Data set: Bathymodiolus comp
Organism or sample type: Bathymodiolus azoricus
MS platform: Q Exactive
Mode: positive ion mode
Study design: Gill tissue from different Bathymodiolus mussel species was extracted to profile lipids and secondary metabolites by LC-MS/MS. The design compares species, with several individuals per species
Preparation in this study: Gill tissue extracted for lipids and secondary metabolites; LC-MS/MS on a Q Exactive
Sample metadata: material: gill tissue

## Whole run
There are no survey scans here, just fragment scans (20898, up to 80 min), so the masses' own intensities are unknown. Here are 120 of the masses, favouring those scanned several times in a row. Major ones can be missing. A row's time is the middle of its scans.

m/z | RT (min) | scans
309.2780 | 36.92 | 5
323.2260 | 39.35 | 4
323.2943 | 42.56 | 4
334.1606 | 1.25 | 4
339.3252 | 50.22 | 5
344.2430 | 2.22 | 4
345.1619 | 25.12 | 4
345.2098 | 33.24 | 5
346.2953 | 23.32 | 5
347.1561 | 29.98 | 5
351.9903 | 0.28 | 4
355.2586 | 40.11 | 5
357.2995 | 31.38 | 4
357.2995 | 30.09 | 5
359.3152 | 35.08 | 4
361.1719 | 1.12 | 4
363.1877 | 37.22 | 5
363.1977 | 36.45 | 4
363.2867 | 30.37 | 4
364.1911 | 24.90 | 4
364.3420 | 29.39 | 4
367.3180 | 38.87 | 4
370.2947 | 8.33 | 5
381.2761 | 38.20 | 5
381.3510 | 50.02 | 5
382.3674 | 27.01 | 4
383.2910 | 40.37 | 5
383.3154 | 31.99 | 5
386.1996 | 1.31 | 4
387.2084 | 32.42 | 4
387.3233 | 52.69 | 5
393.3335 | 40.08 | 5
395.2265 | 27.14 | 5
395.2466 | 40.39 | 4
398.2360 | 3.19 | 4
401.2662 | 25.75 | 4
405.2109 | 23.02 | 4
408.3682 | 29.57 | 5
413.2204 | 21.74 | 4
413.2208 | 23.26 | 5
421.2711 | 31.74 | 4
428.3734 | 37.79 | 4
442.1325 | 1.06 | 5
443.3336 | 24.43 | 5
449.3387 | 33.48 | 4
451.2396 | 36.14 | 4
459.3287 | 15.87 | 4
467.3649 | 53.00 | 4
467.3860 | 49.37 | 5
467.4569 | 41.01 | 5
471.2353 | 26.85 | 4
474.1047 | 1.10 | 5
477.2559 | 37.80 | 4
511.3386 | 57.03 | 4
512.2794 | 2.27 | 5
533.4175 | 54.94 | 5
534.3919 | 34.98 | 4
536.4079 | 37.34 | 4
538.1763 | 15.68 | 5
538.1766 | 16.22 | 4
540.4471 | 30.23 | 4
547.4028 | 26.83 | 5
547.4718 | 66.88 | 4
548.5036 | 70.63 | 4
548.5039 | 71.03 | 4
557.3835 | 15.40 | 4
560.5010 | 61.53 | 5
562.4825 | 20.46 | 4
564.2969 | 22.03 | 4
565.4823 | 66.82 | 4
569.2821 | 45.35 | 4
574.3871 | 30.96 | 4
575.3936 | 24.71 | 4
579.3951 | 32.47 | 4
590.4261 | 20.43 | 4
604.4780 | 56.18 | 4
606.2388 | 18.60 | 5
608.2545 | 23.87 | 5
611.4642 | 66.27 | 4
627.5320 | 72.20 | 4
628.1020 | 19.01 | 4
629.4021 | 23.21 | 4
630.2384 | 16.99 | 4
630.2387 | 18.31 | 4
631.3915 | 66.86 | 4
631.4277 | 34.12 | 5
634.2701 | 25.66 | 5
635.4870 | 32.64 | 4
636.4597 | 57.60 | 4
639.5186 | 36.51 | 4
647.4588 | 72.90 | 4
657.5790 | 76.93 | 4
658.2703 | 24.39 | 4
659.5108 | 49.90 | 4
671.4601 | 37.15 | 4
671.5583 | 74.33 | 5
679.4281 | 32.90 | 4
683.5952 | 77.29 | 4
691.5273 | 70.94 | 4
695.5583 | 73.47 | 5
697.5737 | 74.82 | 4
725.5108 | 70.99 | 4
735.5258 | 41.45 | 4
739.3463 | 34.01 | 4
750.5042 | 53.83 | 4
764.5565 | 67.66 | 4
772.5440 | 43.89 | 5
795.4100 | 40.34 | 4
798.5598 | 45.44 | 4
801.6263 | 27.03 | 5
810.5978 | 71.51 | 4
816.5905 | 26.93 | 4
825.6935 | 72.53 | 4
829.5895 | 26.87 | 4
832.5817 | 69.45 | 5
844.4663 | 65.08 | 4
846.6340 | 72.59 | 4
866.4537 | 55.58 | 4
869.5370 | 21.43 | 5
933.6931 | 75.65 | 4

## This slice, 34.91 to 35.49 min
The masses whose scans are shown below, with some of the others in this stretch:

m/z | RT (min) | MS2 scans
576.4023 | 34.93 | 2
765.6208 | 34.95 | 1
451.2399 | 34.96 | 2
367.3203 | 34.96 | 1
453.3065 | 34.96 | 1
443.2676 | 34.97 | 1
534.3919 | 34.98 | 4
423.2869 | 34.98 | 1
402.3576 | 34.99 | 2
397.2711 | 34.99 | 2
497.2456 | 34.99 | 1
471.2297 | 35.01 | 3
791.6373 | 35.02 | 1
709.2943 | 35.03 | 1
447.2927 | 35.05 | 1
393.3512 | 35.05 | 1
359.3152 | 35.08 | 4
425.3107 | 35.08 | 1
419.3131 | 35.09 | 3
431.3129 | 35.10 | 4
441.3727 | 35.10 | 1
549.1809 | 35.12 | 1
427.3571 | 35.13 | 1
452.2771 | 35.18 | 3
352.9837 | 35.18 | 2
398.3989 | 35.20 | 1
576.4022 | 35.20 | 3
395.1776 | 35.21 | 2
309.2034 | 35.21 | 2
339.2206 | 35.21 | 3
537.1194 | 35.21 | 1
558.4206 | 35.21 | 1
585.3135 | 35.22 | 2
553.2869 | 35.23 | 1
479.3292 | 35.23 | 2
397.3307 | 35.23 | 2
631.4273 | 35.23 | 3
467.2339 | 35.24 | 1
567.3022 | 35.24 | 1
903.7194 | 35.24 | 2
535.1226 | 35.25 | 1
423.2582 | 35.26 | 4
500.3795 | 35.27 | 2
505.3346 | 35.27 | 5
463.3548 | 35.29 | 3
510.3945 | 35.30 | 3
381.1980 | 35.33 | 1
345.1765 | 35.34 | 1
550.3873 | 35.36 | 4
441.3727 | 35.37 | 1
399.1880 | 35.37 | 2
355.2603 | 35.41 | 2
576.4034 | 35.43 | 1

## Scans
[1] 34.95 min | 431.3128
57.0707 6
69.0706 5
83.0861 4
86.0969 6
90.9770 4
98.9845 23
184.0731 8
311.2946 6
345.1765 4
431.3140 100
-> Low-mass fragments fit 86.0969 C5H12N+, 83.0861 C6H11+, 69.0706 C5H9+. No formula scored well. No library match.

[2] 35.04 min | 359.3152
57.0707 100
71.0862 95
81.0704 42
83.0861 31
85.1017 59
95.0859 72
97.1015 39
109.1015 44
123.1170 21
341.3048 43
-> MG 18:0, C21H42O4, [M+H]+ (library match). Compound class: monoacylglycerol.
Peaks:
- m/z 57.0707 C4H9+
- m/z 71.0862 C5H11+
- m/z 81.0704 C6H9+
- m/z 83.0861 C6H11+
- m/z 85.1017 C6H13+
- m/z 95.0859 C7H11+
- m/z 97.1015 C7H13+
- m/z 109.1015 C8H13+
- m/z 123.1170 C9H15+
- m/z 341.3048 C21H41O3+

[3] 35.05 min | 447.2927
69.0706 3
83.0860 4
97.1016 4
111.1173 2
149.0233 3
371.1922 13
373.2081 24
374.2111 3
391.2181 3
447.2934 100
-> Composition C21H44NaO8+; not identified further. Another ion of the same compound would help confirm this.

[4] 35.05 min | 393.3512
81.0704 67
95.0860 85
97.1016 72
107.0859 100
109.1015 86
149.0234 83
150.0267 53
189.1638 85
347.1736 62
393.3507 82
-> Tentative formulas, best first: C29H45+, score 0.66. Under C29H45+: peaks explained: 189.1638 C14H21+, 109.1015 C8H13+, 107.0859 C8H11+, 97.1016 C7H13+, 95.0860 C7H11+, 81.0704 C6H9+. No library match.

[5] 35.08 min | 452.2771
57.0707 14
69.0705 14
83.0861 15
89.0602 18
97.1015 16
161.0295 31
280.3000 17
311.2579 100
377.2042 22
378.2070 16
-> Composition C21H43NO7P+; not identified further. Confidence 1.00. Likely class: Glycerophospholipids.
Peaks:
- m/z 57.0707 C4H9+
- m/z 69.0705 C5H9+
- m/z 83.0861 C6H11+
- m/z 89.0602 C4H9O2+
- m/z 97.1015 C7H13+
- m/z 280.3000 C19H38N+
- m/z 311.2579 C19H35O3+

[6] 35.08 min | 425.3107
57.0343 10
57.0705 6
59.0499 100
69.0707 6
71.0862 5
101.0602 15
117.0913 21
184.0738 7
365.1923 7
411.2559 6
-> Level 3: C21H44O8 | [M+H]+ | PPG (7) or isomer | CC(O)COC(C)COC(C)COC(C)COC(C)COC(C)COC(C)CO. Compound class: Organooxygen compounds.
Peaks:
- m/z 57.0343 C3H5O+
- m/z 59.0499 C3H7O+
- m/z 117.0913 C6H13O2+

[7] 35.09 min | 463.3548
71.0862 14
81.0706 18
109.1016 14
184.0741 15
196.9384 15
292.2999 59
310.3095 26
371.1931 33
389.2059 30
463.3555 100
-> Composition C30H48NaO2+; not identified further. Another ion of the same compound would help confirm this.

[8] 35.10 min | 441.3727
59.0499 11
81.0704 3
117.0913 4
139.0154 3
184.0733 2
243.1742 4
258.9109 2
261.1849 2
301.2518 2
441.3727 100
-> Low-mass fragments fit 117.0913 C6H13O2+, 81.0704 C6H9+, 59.0499 C3H7O+. No formula scored well. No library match.

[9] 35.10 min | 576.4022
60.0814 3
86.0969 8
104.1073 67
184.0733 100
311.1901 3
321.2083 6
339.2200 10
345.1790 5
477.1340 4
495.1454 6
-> Fragments are those of a lysophosphatidylcholine. Mass fits LPC 22:2, C30H58NO7P, as [M+H]+.
Peaks:
- m/z 86.0969 C5H12N+
- m/z 104.1073 C5H14NO+
- m/z 184.0733 C5H15NO4P+

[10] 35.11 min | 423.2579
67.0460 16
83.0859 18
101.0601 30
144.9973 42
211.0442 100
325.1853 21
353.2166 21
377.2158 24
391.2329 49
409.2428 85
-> Losses from the precursor: CH4O to 391.2329. Low-mass fragments fit 101.0601 C5H9O2+, 83.0859 C6H11+. No formula scored well. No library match.

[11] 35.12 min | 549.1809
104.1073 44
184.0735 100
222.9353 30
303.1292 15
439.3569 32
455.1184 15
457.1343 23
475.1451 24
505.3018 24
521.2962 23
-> Low-mass fragments fit 104.1073 C5H14NO+. No formula scored well. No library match.

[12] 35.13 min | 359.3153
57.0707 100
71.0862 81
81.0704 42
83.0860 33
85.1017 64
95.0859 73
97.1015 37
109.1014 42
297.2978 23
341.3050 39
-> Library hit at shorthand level: MG 18:0 | C21H42O4 | [M+H]+. Class: monoacylglycerol.
Peaks:
- m/z 57.0707 C4H9+
- m/z 71.0862 C5H11+
- m/z 81.0704 C6H9+
- m/z 83.0860 C6H11+
- m/z 85.1017 C6H13+
- m/z 95.0859 C7H11+
- m/z 97.1015 C7H13+
- m/z 109.1014 C8H13+
- m/z 341.3050 C21H41O3+

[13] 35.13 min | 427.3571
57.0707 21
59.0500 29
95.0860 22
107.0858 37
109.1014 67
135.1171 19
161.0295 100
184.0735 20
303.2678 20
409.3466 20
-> Losses from the precursor: H2O to 409.3466. Low-mass fragments fit 135.1171 C10H15+, 109.1014 C8H13+, 107.0858 C8H11+, 95.0860 C7H11+, 59.0500 C3H7O+, 57.0707 C4H9+. No formula scored well. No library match.

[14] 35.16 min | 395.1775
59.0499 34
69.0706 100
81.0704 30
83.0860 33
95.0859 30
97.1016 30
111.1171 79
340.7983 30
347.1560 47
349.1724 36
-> Losses from the precursor: CH2O2 to 349.1724. Low-mass fragments fit 111.1171 C8H15+, 97.1016 C7H13+, 95.0859 C7H11+, 83.0860 C6H11+, 81.0704 C6H9+, 69.0706 C5H9+, 59.0499 C3H7O+. Tentative formulas, best first: C14H27N4O9+, score 0.42. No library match.

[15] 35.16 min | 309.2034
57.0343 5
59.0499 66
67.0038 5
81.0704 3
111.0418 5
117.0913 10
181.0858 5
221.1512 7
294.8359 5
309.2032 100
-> Tentatively 2,2,4-Trimethyl-1,3-pentadienol diisobutyrate, CC(C)C(=O)OCC(C)(C)C(OC(=O)C(C)C)C(C)C (C16H30O4, [M+Na]+). Confidence 0.51.
Candidates for C16H30O4 [M+Na]+, with the chance of each:
- 2,2,4-Trimethyl-1,3-pentadienol diisobutyrate, CC(C)C(=O)OCC(C)(C)C(OC(=O)C(C)C)C(C)C, p=0.51
- none of these, p=0.49
Peaks:
- m/z 57.0343 C3H5O+
- m/z 59.0499 C3H7O+
- m/z 81.0704 C6H9+
- m/z 111.0418 C4H8NaO2+
- m/z 117.0913 C6H13O2+
- m/z 221.1512 C12H22NaO2+
- m/z 309.2032 C16H30NaO4+ precursor

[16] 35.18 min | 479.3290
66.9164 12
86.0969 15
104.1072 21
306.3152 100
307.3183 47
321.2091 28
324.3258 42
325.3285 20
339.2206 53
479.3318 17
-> Low-mass fragments fit 104.1072 C5H14NO+, 86.0969 C5H12N+. No formula scored well. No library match.

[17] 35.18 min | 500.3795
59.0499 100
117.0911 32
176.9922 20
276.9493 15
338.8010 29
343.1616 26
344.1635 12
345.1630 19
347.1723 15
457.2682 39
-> Likely PPG (8), CC(O)COC(C)COC(C)COC(C)COC(C)COC(C)COC(C)COC(C)CO (C24H50O9, [M+NH4]+). Much of the strong signal is not assigned to this ion.

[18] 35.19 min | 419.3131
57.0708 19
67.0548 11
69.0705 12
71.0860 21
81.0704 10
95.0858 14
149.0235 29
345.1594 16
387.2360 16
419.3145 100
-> Low-mass fragments fit 95.0858 C7H11+, 81.0704 C6H9+, 71.0860 C5H11+, 69.0705 C5H9+, 67.0548 C5H7+. No formula scored well. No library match.

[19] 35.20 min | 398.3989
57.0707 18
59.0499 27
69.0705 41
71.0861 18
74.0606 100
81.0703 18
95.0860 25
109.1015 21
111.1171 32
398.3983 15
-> Tentative formulas, best first: C25H52NO2+, score 0.86. Top candidate: [M+H]+ of C25H51NO2. Under C25H52NO2+: peaks explained: 111.1171 C8H15+, 109.1015 C8H13+, 95.0860 C7H11+, 81.0703 C6H9+, 74.0606 C3H8NO+, 71.0861 C5H11+, 69.0705 C5H9+, 59.0499 C3H7O+, 57.0707 C4H9+. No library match.

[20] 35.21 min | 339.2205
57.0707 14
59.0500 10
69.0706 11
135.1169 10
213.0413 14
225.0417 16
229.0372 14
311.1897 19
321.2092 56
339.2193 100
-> Losses from the precursor: C2H4 to 311.1897. Low-mass fragments fit 135.1169 C10H15+, 69.0706 C5H9+, 59.0500 C3H7O+, 57.0707 C4H9+. No formula scored well. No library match.

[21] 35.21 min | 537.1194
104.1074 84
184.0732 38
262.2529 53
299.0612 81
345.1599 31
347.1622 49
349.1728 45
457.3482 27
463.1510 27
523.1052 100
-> Low-mass fragments fit 104.1074 C5H14NO+. No formula scored well. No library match.

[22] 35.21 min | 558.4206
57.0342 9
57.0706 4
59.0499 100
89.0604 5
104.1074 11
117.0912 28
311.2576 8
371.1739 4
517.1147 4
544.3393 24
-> Tentatively PPG (9), CC(O)COC(C)COC(C)COC(C)COC(C)COC(C)COC(C)COC(C)COC(C)CO (C27H56O10, [M+NH4]+). Confidence 0.54. Likely class: Organooxygen compounds.
Candidates for C27H56O10 [M+NH4]+, with the chance of each:
- PPG (9), CC(O)COC(C)COC(C)COC(C)COC(C)COC(C)COC(C)COC(C)COC(C)CO, p=0.54
- none of these, p=0.46
Peaks:
- m/z 57.0342 C3H5O+
- m/z 57.0706 C4H9+
- m/z 59.0499 C3H7O+
- m/z 89.0604 C4H9O2+
- m/z 117.0912 C6H13O2+

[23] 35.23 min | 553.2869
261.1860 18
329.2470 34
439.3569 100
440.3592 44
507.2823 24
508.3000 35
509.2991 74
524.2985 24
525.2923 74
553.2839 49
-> Losses from the precursor: CO to 525.2923, CO2 to 509.2991, CH2O2 to 507.2823. No formula scored well. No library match.

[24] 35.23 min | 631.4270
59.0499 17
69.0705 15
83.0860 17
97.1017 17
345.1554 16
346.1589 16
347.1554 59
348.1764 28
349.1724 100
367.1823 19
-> Low-mass fragments fit 97.1017 C7H13+, 83.0860 C6H11+, 69.0705 C5H9+, 59.0499 C3H7O+. No formula scored well. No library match.

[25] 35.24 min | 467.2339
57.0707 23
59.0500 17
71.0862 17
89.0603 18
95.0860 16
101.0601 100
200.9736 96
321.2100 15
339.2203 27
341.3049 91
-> Low-mass fragments fit 101.0601 C5H9O2+, 95.0860 C7H11+, 89.0603 C4H9O2+, 71.0862 C5H11+, 59.0500 C3H7O+. No formula scored well. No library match.

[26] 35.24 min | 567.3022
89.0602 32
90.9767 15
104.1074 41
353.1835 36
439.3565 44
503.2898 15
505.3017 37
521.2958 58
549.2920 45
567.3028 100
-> Losses from the precursor: H2O to 549.2920. Low-mass fragments fit 104.1074 C5H14NO+, 89.0602 C4H9O2+. No formula scored well. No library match.

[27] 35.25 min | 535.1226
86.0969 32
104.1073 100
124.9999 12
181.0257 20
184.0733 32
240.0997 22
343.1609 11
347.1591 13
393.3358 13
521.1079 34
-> Low-mass fragments fit 104.1073 C5H14NO+, 86.0969 C5H12N+. No formula scored well. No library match.

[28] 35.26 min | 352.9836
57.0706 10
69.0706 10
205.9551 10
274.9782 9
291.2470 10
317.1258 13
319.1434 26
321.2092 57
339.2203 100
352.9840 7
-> Low-mass fragments fit 69.0706 C5H9+, 57.0706 C4H9+. No formula scored well. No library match.

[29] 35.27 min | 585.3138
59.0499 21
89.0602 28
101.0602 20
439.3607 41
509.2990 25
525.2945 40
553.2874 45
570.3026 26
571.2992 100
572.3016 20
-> Losses from the precursor: C2H4O2 to 525.2945. Low-mass fragments fit 101.0602 C5H9O2+, 89.0602 C4H9O2+, 59.0499 C3H7O+. No formula scored well. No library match.

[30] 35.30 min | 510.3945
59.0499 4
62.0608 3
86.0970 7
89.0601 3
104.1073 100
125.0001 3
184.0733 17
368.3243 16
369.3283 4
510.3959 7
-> C26H57NO6P+; most likely C26H56NO6P as [M+H]+. No structure assigned. Confidence 0.86. Likely class: Glycerophospholipids.
Peaks:
- m/z 86.0970 C5H12N+
- m/z 104.1073 C5H14NO+
- m/z 184.0733 C5H15NO4P+
- m/z 510.3959 C26H57NO6P+ precursor

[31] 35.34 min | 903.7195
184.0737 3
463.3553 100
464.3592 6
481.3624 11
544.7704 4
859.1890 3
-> Best ion formula, uncertain: C60H96NaO4+. Confidence 0.85.
Peaks:
- m/z 463.3553 C30H48NaO2+

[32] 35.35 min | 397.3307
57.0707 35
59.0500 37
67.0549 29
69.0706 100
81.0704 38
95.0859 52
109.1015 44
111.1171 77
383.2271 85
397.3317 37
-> C24H45O4+; most likely C24H44O4 as [M+H]+. No structure assigned. Confidence 0.78.
Peaks:
- m/z 57.0707 C4H9+
- m/z 59.0500 C3H7O+
- m/z 67.0549 C5H7+
- m/z 69.0706 C5H9+
- m/z 81.0704 C6H9+
- m/z 95.0859 C7H11+
- m/z 109.1015 C8H13+
- m/z 111.1171 C8H15+
- m/z 397.3317 C24H45O4+ precursor

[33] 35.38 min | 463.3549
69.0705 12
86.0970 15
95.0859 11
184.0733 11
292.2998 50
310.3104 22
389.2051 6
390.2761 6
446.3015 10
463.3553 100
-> Low-mass fragments fit 95.0859 C7H11+, 86.0970 C5H12N+, 69.0705 C5H9+. No formula scored well. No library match.

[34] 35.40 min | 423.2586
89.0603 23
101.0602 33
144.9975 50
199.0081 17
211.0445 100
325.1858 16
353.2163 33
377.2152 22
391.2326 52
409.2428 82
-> Losses from the precursor: CH4O to 391.2326. Low-mass fragments fit 101.0602 C5H9O2+, 89.0603 C4H9O2+. No formula scored well. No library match.

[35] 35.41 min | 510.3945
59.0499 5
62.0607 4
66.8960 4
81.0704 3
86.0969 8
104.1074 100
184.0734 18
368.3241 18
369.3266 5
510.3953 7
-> C26H57NO6P+; most likely C26H56NO6P as [M+H]+. No structure assigned. Confidence 0.85. Likely class: Glycerophospholipids.
Peaks:
- m/z 59.0499 C3H7O+
- m/z 86.0969 C5H12N+
- m/z 104.1074 C5H14NO+
- m/z 184.0734 C5H15NO4P+
- m/z 510.3953 C26H57NO6P+ precursor

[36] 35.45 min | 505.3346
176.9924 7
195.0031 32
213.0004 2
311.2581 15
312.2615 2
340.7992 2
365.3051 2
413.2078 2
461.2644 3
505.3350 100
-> Composition C24H50NaO9+; not identified further. Another ion of the same compound would help confirm this.

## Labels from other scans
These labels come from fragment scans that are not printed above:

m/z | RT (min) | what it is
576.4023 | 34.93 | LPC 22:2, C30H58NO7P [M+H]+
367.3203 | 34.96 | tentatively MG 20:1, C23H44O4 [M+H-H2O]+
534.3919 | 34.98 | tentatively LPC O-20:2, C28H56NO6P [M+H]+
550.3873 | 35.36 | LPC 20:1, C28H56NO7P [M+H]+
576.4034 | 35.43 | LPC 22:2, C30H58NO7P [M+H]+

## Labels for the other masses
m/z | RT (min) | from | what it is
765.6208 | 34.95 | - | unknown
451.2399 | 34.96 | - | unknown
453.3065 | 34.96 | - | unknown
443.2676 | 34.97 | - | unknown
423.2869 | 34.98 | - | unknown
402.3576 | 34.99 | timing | probably [M+NH4]+ of the molecule that gives 367.3203 (tentatively MG 20:1)
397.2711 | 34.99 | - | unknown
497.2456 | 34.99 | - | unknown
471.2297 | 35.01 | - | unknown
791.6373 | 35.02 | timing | probably [2M+Na]+ of the molecule that gives 367.3203 (tentatively MG 20:1)
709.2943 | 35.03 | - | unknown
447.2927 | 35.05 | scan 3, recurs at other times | probably C21H44NaO8+ (perhaps background, or a peak's tail)
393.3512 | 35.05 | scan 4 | unknown
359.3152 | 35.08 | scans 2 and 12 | putatively MG 18:0, C21H42O4 [M+H]+
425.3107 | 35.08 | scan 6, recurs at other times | tentatively PPG (7) or an isomer, C21H44O8 [M+H]+, usually a lab contaminant (perhaps background, or a peak's tail)
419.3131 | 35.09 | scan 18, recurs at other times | unknown (perhaps background, or a peak's tail)
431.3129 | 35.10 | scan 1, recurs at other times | unknown (perhaps background, or a peak's tail)
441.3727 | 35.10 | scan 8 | unknown
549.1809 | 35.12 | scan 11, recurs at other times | unknown (perhaps background, or a peak's tail)
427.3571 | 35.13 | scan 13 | unknown
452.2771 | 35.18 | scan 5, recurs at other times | C21H43NO7P+ (perhaps background, or a peak's tail)
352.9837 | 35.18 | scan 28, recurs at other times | unknown (perhaps background, or a peak's tail)
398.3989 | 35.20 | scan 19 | unknown
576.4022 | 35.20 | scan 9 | LPC 22:2, C30H58NO7P [M+H]+
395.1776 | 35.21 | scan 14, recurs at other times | unknown (perhaps background, or a peak's tail)
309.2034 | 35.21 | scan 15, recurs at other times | tentatively 2,2,4-Trimethyl-1,3-pentadienol diisobutyrate, C16H30O4 [M+Na]+, usually a lab contaminant (perhaps background, or a peak's tail)
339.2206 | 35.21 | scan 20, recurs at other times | unknown (perhaps background, or a peak's tail)
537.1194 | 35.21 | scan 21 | unknown
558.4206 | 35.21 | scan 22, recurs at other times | tentatively PPG (9), C27H56O10 [M+NH4]+, usually a lab contaminant (perhaps background, or a peak's tail)
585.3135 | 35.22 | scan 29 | unknown
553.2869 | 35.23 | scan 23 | unknown
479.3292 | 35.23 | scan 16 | unknown
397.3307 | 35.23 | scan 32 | probably C24H44O4 [M+H]+
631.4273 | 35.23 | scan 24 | unknown
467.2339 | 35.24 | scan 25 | unknown
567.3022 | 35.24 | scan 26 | unknown
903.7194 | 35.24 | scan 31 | tentatively C60H96NaO4+
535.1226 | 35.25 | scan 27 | unknown
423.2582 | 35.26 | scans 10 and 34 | unknown
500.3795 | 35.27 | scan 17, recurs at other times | likely PPG (8), C24H50O9 [M+NH4]+ (the spectrum may be mixed), usually a lab contaminant (perhaps background, or a peak's tail)
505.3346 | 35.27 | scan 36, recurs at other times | probably C24H50NaO9+ (perhaps background, or a peak's tail)
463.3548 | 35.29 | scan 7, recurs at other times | probably C30H48NaO2+ (perhaps background, or a peak's tail)
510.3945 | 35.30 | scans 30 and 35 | probably C26H56NO6P [M+H]+
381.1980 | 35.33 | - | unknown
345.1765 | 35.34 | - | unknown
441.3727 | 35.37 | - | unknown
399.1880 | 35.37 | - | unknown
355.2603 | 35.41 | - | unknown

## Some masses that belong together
- At 34.96 min, 3 masses probably come from one molecule, tentatively MG 20:1 (C23H44O4): 367.3203 [M+H-H2O]+, 402.3576 [M+NH4]+ and 791.6373 [2M+Na]+.